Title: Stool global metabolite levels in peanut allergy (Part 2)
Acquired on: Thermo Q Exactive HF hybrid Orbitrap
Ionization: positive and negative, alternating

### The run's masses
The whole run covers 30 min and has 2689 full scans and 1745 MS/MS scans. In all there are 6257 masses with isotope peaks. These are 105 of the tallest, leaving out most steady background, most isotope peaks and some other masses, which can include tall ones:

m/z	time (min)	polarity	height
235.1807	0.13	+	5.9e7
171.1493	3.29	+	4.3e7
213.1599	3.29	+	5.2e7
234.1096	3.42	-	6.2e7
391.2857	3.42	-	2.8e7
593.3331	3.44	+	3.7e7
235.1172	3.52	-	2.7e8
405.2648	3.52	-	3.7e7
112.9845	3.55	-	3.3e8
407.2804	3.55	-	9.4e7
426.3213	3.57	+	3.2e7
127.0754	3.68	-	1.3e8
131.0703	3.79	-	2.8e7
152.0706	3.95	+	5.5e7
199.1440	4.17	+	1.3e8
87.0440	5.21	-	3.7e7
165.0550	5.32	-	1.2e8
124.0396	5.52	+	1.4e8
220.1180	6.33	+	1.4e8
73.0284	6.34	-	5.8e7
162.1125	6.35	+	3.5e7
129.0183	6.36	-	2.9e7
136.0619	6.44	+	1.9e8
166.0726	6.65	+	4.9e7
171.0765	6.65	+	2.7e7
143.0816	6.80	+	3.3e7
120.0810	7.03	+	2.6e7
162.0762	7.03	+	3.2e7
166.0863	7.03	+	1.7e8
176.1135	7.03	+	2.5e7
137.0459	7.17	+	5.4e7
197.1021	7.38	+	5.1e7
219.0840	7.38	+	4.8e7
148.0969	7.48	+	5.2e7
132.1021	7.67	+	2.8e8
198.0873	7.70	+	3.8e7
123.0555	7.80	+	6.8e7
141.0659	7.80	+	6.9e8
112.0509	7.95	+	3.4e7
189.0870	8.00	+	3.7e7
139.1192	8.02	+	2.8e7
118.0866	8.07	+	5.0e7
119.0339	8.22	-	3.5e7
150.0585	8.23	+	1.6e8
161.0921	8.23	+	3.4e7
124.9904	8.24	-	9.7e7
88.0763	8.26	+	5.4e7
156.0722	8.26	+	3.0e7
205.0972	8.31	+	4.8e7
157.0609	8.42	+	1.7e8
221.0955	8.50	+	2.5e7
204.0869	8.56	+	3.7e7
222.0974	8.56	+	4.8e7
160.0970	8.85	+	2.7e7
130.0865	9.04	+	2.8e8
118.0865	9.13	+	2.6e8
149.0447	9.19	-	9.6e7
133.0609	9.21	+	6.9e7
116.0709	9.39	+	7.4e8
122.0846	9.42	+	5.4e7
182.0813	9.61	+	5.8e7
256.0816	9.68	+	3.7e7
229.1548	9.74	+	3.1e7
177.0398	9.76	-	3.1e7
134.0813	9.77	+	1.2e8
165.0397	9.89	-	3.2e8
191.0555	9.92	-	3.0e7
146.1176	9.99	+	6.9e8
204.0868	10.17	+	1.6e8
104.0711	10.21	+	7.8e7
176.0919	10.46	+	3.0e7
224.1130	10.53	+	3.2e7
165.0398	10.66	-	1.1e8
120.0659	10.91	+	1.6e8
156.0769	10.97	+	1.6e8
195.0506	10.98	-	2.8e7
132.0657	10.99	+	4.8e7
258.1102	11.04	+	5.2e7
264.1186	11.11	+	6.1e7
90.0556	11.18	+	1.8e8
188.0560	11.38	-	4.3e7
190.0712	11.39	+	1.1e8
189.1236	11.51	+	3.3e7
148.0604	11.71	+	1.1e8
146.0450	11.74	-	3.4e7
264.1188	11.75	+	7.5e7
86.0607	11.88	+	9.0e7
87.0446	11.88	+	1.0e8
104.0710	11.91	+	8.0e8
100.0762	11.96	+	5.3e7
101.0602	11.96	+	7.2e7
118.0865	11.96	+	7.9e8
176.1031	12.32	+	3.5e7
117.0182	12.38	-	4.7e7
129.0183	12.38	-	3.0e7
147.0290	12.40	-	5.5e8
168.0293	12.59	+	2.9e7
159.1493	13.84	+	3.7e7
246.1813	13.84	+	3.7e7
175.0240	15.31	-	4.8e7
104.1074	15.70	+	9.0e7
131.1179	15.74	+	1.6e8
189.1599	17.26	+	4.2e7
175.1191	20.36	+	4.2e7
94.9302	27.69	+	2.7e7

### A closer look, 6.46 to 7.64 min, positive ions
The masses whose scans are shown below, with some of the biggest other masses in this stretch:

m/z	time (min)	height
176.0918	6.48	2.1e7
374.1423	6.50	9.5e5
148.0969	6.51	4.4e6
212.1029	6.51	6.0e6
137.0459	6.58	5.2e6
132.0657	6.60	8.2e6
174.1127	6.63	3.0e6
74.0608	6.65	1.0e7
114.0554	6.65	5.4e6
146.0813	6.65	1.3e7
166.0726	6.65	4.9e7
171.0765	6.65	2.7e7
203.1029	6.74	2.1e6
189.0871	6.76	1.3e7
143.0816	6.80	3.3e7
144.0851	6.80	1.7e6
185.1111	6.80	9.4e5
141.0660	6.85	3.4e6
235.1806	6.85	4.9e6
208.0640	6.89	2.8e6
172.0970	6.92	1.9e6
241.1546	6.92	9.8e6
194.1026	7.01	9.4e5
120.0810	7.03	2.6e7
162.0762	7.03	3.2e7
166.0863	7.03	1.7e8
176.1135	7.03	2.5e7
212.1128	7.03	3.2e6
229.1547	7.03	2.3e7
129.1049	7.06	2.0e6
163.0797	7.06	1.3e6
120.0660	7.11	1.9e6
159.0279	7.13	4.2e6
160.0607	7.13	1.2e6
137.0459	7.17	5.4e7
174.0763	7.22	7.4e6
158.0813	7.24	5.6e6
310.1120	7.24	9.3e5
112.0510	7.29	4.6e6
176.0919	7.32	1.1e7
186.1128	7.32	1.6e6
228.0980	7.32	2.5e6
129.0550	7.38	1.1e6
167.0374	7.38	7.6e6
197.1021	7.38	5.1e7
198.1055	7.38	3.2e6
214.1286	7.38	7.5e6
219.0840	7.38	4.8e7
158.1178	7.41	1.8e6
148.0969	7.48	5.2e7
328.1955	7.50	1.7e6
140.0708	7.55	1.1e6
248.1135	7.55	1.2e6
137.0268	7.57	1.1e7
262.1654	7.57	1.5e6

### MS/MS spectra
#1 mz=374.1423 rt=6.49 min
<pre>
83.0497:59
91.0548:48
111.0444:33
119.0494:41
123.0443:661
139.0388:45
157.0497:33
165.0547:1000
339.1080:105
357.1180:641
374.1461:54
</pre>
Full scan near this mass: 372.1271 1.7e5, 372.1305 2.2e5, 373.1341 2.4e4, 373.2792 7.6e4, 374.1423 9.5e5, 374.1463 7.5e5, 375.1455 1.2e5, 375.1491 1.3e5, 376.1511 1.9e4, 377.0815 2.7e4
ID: Best ion formula, uncertain: C16H24NO9+. Confidence 0.69.
Peak formulas, by exact mass:
374.1461 precursor
357.1180 C16H21O9+
339.1080 C16H19O8+
165.0547 C9H9O3+
139.0388 C7H7O3+
123.0443 C7H7O2+
119.0494 C8H7O+
91.0548 C7H7+
83.0497 C5H7O+

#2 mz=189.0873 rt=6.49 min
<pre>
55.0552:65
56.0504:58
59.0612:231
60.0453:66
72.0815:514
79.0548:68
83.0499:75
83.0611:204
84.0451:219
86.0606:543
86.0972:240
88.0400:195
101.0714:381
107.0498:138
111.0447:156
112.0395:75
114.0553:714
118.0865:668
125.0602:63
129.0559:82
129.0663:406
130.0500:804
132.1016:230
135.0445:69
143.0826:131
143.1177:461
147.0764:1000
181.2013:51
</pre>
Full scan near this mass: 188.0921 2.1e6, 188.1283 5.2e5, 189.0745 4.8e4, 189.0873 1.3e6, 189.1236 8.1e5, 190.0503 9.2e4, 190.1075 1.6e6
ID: C7H13N2O4+; most likely C7H12N2O4 as [M+H]+. No structure assigned. Confidence 0.89.
Peak formulas, by exact mass:
147.0764 C5H11N2O3+
143.0826 C6H11N2O2+
130.0500 C5H8NO3+
129.0663 C5H9N2O2+
118.0865 C5H12NO2+
114.0553 C5H8NO2+
112.0395 C5H6NO2+
111.0447 C6H7O2+
101.0714 C4H9N2O+
88.0400 C3H6NO2+
86.0972 C5H12N+
86.0606 C4H8NO+
84.0451 C4H6NO+
83.0611 C4H7N2+
83.0499 C5H7O+
79.0548 C6H7+
72.0815 C4H10N+
60.0453 C2H6NO+
59.0612 C2H7N2+
56.0504 C3H6N+
55.0552 C4H7+

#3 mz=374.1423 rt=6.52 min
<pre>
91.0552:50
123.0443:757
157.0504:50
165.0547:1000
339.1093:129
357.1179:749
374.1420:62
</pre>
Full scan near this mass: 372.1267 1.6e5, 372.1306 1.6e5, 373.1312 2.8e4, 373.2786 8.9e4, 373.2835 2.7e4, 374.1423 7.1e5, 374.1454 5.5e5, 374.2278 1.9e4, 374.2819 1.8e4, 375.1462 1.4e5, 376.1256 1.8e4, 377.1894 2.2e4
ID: Best ion formula, uncertain: C16H24NO9+. Confidence 0.69.
Peak formulas, by exact mass:
374.1420 precursor
357.1179 C16H21O9+
339.1093 C16H19O8+
165.0547 C9H9O3+
157.0504 C7H9O4+
123.0443 C7H7O2+
91.0552 C7H7+

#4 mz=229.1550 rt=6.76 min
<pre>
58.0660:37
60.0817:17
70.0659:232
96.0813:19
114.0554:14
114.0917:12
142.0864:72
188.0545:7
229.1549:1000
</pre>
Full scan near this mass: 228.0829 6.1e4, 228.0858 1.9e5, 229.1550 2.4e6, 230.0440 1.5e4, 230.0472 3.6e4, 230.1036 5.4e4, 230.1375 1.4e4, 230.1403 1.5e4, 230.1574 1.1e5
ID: Ion formula C11H21N2O3+; adduct and structure open. Confidence 0.99.
Peak formulas, by exact mass:
229.1549 precursor
142.0864 C7H12NO2+
114.0917 C6H12NO+
114.0554 C5H8NO2+
96.0813 C6H10N+
70.0659 C4H8N+
60.0817 C3H10N+
58.0660 C3H8N+

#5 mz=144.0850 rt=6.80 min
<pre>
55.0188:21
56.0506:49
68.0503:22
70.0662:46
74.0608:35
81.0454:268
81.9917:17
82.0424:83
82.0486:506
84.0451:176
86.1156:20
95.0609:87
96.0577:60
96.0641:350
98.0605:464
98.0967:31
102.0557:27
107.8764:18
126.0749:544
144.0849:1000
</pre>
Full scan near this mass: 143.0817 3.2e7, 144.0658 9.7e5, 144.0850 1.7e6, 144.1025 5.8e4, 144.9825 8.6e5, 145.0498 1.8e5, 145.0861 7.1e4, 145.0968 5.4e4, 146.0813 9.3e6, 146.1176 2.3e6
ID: Ion formula C6H11N2O2+; adduct and structure open. The selected precursor is its M+1 isotope peak.

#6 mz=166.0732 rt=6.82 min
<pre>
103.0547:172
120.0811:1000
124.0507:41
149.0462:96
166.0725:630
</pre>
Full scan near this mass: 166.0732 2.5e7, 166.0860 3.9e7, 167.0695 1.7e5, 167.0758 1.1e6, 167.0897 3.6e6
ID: Best ion formula, uncertain: C6H8N5O+. Much of the strong signal is not assigned to this ion. The spectrum may be mixed.

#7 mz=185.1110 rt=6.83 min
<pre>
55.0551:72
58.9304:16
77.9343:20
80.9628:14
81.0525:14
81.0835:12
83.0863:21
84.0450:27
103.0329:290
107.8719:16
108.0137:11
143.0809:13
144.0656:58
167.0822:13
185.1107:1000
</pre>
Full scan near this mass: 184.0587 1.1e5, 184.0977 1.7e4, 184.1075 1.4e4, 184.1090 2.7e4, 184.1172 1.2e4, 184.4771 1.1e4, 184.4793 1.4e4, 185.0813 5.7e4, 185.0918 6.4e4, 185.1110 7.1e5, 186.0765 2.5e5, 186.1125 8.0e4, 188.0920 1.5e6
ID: By mass alone: 83.0863 C6H11+. Candidate ion formulas, none certain: C9H17N2S+, score 0.11.

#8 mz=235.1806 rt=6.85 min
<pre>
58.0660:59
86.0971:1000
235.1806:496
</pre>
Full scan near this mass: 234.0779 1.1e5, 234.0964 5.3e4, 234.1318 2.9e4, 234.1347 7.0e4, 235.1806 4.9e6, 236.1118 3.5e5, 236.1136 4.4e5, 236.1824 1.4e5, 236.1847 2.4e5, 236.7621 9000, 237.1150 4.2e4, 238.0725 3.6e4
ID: C14H23N2O+; most likely C14H22N2O as [M+H]+. No structure assigned. Confidence 0.99.
Peak formulas, by exact mass:
235.1806 precursor
86.0971 C5H12N+
58.0660 C3H8N+

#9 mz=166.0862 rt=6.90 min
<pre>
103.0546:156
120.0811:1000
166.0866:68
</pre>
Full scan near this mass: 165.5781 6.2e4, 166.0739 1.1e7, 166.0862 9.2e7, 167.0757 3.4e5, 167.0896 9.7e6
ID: Putatively Phenylalanine (C9H11NO2, [M+H]+): NC(Cc1ccccc1)C(=O)O.
Peak formulas, by exact mass:
166.0866 precursor
120.0811 C8H10N+
103.0546 C8H7+

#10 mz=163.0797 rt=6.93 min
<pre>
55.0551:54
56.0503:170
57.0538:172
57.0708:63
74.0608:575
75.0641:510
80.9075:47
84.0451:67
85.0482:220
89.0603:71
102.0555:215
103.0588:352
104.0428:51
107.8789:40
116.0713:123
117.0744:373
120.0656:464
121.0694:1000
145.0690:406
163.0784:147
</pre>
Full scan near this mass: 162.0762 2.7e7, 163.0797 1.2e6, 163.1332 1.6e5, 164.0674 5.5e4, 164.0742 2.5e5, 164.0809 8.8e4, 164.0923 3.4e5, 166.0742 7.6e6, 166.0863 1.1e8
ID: Ion formula C6H12NO4+; adduct and structure open. The selected precursor is its M+1 isotope peak.

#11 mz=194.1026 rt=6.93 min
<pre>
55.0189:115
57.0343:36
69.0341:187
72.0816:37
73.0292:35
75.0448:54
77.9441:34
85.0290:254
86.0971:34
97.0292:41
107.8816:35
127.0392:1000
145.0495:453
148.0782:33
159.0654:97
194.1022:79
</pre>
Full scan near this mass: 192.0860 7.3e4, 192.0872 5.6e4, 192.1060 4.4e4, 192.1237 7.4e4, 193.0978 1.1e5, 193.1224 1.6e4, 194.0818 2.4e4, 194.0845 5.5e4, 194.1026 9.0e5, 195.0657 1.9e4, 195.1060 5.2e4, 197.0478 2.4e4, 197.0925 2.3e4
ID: C7H16NO5+; most likely C7H12O5 as [M+NH4]+. No structure assigned. Confidence 0.98.
Peak formulas, by exact mass:
194.1022 precursor
159.0654 C7H11O4+
145.0495 C6H9O4+
127.0392 C6H7O3+
97.0292 C5H5O2+
85.0290 C4H5O2+
75.0448 C3H7O2+
69.0341 C4H5O+
55.0189 C3H3O+
Candidates for C7H12O5 [M+NH4]+, with the chance of each:
0.25 4-methoxy-6,8-dioxabicyclo[3.2.1]octane-2,3-diol, COC1C2OCC(O2)C(O)C1O
0.09 3-methoxy-6,8-dioxabicyclo[3.2.1]octane-2,4-diol, COC1C(O)C2COC(O2)C1O
0.07 1-(3,4-dihydroxy-5-methoxyoxolan-2-yl)ethanone, COC1OC(C(C)=O)C(O)C1O
0.05 2-methoxy-6,8-dioxabicyclo[3.2.1]octane-3,4-diol, COC1C2COC(O2)C(O)C1O
0.04 3-methoxy-2,6-dioxabicyclo[3.2.1]octane-4,8-diol, COC1OC2COC(C2O)C1O
0.50 not listed

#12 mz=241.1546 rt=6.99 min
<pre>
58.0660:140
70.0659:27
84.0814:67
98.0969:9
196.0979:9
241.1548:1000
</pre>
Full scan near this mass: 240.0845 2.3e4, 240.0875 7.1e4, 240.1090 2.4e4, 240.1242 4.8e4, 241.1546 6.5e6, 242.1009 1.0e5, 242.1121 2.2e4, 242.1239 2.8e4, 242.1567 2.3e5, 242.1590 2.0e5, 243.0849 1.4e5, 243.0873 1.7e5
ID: Ion formula C12H21N2O3+; adduct and structure open. Confidence 1.00.
Peak formulas, by exact mass:
241.1548 precursor
196.0979 C10H14NO3+
98.0969 C6H12N+
84.0814 C5H10N+
70.0659 C4H8N+
58.0660 C3H8N+

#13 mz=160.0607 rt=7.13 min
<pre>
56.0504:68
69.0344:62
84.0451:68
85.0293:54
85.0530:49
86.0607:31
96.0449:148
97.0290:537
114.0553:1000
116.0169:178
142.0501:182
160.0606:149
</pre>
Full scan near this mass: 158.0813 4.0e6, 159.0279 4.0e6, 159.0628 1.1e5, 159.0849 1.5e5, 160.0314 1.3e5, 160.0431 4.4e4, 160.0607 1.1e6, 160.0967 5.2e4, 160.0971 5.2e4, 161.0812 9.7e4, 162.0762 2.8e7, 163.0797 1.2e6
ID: C6H10NO4+; most likely C6H9NO4 as [M+H]+. No structure assigned. Confidence 0.78.
Peak formulas, by exact mass:
160.0606 precursor
142.0501 C6H8NO3+
114.0553 C5H8NO2+
97.0290 C5H5O2+
96.0449 C5H6NO+
85.0293 C4H5O2+
84.0451 C4H6NO+
69.0344 C4H5O+
56.0504 C3H6N+

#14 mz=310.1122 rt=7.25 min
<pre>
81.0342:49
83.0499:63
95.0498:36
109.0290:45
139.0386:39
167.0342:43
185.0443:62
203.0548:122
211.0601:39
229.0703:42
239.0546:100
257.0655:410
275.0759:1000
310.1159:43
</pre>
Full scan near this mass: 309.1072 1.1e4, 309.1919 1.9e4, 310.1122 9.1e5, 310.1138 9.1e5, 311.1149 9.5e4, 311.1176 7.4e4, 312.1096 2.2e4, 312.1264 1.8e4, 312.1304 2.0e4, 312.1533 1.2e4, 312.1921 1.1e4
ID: C11H20NO9+; most likely C11H16O9 as [M+NH4]+. No structure assigned. Confidence 0.91.
Peak formulas, by exact mass:
310.1159 precursor
275.0759 C11H15O8+
257.0655 C11H13O7+
239.0546 C11H11O6+
229.0703 C10H13O6+
203.0548 C8H11O6+
185.0443 C8H9O5+
167.0342 C8H7O4+
109.0290 C6H5O2+
83.0499 C5H7O+
81.0342 C5H5O+

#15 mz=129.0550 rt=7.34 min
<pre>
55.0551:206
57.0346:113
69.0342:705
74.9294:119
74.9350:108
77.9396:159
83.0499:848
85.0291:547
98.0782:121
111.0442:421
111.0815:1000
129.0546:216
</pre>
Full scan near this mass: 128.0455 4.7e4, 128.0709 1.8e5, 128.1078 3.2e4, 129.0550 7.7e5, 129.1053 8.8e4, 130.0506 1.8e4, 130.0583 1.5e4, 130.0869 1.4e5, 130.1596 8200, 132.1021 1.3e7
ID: C6H9O3+; most likely C6H8O3 as [M+H]+. No structure assigned. Confidence 0.77.
Peak formulas, by exact mass:
129.0546 precursor
111.0442 C6H7O2+
85.0291 C4H5O2+
83.0499 C5H7O+
69.0342 C4H5O+
55.0551 C4H7+
Candidates for C6H10O4 [M+H-H2O]+, with the chance of each:
0.15 Monomethyl glutaric acid, COC(=O)CCCC(=O)O
0.85 not listed

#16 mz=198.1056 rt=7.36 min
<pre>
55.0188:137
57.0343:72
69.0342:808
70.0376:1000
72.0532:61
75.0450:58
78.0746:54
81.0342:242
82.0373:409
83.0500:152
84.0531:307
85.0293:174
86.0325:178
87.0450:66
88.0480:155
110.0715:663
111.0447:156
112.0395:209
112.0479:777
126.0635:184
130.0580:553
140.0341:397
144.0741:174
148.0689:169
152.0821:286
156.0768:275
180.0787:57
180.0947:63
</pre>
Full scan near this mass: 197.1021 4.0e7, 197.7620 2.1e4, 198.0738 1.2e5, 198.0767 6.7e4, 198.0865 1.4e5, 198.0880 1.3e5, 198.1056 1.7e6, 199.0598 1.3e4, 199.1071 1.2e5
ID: Ion formula C7H17O6+; adduct and structure open. The selected precursor is its M+1 isotope peak.

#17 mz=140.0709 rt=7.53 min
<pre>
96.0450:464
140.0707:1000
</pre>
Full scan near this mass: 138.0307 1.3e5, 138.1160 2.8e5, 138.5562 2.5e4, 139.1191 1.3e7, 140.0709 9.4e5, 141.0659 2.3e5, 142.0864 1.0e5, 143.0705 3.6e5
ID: C7H10NO2+; most likely C7H9NO2 as [M+H]+. No structure assigned. Confidence 0.87.
Peak formulas, by exact mass:
140.0707 precursor
96.0450 C5H6NO+

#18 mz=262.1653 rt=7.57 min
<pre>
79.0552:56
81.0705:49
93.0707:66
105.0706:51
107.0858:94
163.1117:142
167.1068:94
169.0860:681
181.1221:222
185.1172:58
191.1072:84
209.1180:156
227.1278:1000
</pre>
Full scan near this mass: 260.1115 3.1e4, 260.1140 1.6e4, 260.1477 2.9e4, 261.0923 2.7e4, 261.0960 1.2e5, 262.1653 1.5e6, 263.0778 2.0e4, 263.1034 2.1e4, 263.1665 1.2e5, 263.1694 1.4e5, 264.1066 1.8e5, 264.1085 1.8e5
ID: C12H24NO5+; most likely C12H20O5 as [M+NH4]+. No structure assigned. Confidence 0.96.
Peak formulas, by exact mass:
227.1278 C12H19O4+
209.1180 C12H17O3+
191.1072 C12H15O2+
185.1172 C10H17O3+
181.1221 C11H17O2+
169.0860 C9H13O3+
167.1068 C10H15O2+
163.1117 C11H15O+
107.0858 C8H11+
105.0706 C8H9+
93.0707 C7H9+
81.0705 C6H9+
79.0552 C6H7+

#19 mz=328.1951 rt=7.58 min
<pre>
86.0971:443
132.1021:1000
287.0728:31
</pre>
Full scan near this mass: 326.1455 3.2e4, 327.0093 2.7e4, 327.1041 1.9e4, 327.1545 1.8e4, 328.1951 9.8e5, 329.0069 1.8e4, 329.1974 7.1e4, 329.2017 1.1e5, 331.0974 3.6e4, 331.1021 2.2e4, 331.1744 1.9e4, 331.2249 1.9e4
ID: By mass alone: 132.1021 C6H14NO2+, 86.0971 C5H12N+. Commonly read as 86.0971 (leucine or isoleucine immonium), though other structures fit. Candidate ion formulas, none certain: C13H30NO8+, score 0.39.

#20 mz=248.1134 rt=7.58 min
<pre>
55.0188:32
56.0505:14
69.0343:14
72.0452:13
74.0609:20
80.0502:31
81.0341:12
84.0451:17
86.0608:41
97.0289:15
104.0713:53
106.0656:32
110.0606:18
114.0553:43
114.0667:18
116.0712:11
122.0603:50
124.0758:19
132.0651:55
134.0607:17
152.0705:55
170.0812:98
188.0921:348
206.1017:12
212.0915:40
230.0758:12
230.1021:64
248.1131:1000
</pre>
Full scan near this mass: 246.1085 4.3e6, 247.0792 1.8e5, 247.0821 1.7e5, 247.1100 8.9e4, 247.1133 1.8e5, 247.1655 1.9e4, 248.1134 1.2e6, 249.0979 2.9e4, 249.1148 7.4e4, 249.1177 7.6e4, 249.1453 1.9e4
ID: Ion formula C10H18NO6+; adduct and structure open. Confidence 1.00.
Peak formulas, by exact mass:
248.1131 precursor
230.1021 C10H16NO5+
212.0915 C10H14NO4+
188.0921 C8H14NO4+
170.0812 C8H12NO3+
152.0705 C8H10NO2+
134.0607 C8H8NO+
132.0651 C5H10NO3+
124.0758 C7H10NO+
122.0603 C7H8NO+
114.0553 C5H8NO2+
110.0606 C6H8NO+
106.0656 C7H8N+
104.0713 C4H10NO2+
97.0289 C5H5O2+
86.0608 C4H8NO+
84.0451 C4H6NO+
80.0502 C5H6N+
74.0609 C3H8NO+
69.0343 C4H5O+
55.0188 C3H3O+

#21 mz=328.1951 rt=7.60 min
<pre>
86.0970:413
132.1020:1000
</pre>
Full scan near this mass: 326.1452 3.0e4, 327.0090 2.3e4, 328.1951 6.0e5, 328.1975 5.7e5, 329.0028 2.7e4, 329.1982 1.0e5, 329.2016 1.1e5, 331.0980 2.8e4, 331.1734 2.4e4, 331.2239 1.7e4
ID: By mass alone: 132.1020 C6H14NO2+, 86.0970 C5H12N+. Commonly read as 86.0970 (leucine or isoleucine immonium), though other structures fit. Candidate ion formulas, none certain: C13H30NO8+, score 0.39.

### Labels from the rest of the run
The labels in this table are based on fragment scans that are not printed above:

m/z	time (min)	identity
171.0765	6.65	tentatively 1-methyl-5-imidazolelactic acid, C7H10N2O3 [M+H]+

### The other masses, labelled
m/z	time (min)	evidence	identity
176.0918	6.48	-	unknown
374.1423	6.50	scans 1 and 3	tentatively C16H24NO9+
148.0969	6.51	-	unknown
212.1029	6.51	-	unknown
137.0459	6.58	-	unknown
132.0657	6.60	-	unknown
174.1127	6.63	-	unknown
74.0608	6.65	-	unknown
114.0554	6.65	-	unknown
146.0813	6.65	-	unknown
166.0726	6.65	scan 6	tentatively C6H8N5O+ (the spectrum may be mixed)
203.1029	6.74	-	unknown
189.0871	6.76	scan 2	probably C7H12N2O4 [M+H]+
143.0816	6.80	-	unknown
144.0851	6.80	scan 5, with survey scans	probably an isotope peak of 143.0816
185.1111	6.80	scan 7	unknown
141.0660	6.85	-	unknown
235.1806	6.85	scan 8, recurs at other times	probably C14H22N2O [M+H]+ (perhaps background, or a peak's tail)
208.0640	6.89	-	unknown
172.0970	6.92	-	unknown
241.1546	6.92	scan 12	C12H21N2O3+
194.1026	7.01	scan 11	probably C7H12O5 [M+NH4]+
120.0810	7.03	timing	probably an in-source fragment of the molecule that gives 166.0863 (putatively Phenylalanine)
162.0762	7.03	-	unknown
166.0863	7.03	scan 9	putatively Phenylalanine, C9H11NO2 [M+H]+
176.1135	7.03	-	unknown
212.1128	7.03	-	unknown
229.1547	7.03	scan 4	C11H21N2O3+
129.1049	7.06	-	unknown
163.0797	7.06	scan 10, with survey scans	probably an isotope peak of 162.0762
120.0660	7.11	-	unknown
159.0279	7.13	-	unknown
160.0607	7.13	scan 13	probably C6H9NO4 [M+H]+
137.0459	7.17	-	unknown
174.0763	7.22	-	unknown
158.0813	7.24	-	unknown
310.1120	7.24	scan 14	probably C11H16O9 [M+NH4]+
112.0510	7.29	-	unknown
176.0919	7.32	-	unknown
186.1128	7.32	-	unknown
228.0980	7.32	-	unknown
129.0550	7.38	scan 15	probably C6H8O3 [M+H]+
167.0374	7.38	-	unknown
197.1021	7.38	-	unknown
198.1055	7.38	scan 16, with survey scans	probably an isotope peak of 197.1021
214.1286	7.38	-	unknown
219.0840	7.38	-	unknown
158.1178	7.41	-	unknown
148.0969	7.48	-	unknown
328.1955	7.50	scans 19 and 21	unknown
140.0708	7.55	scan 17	probably C7H9NO2 [M+H]+
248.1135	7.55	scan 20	C10H18NO6+
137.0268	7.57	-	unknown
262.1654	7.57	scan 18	probably C12H20O5 [M+NH4]+

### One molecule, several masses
- At 7.03 min, 2 masses probably come from one molecule, putatively Phenylalanine (C9H11NO2): 166.0863 [M+H]+ and 120.0810 fragment.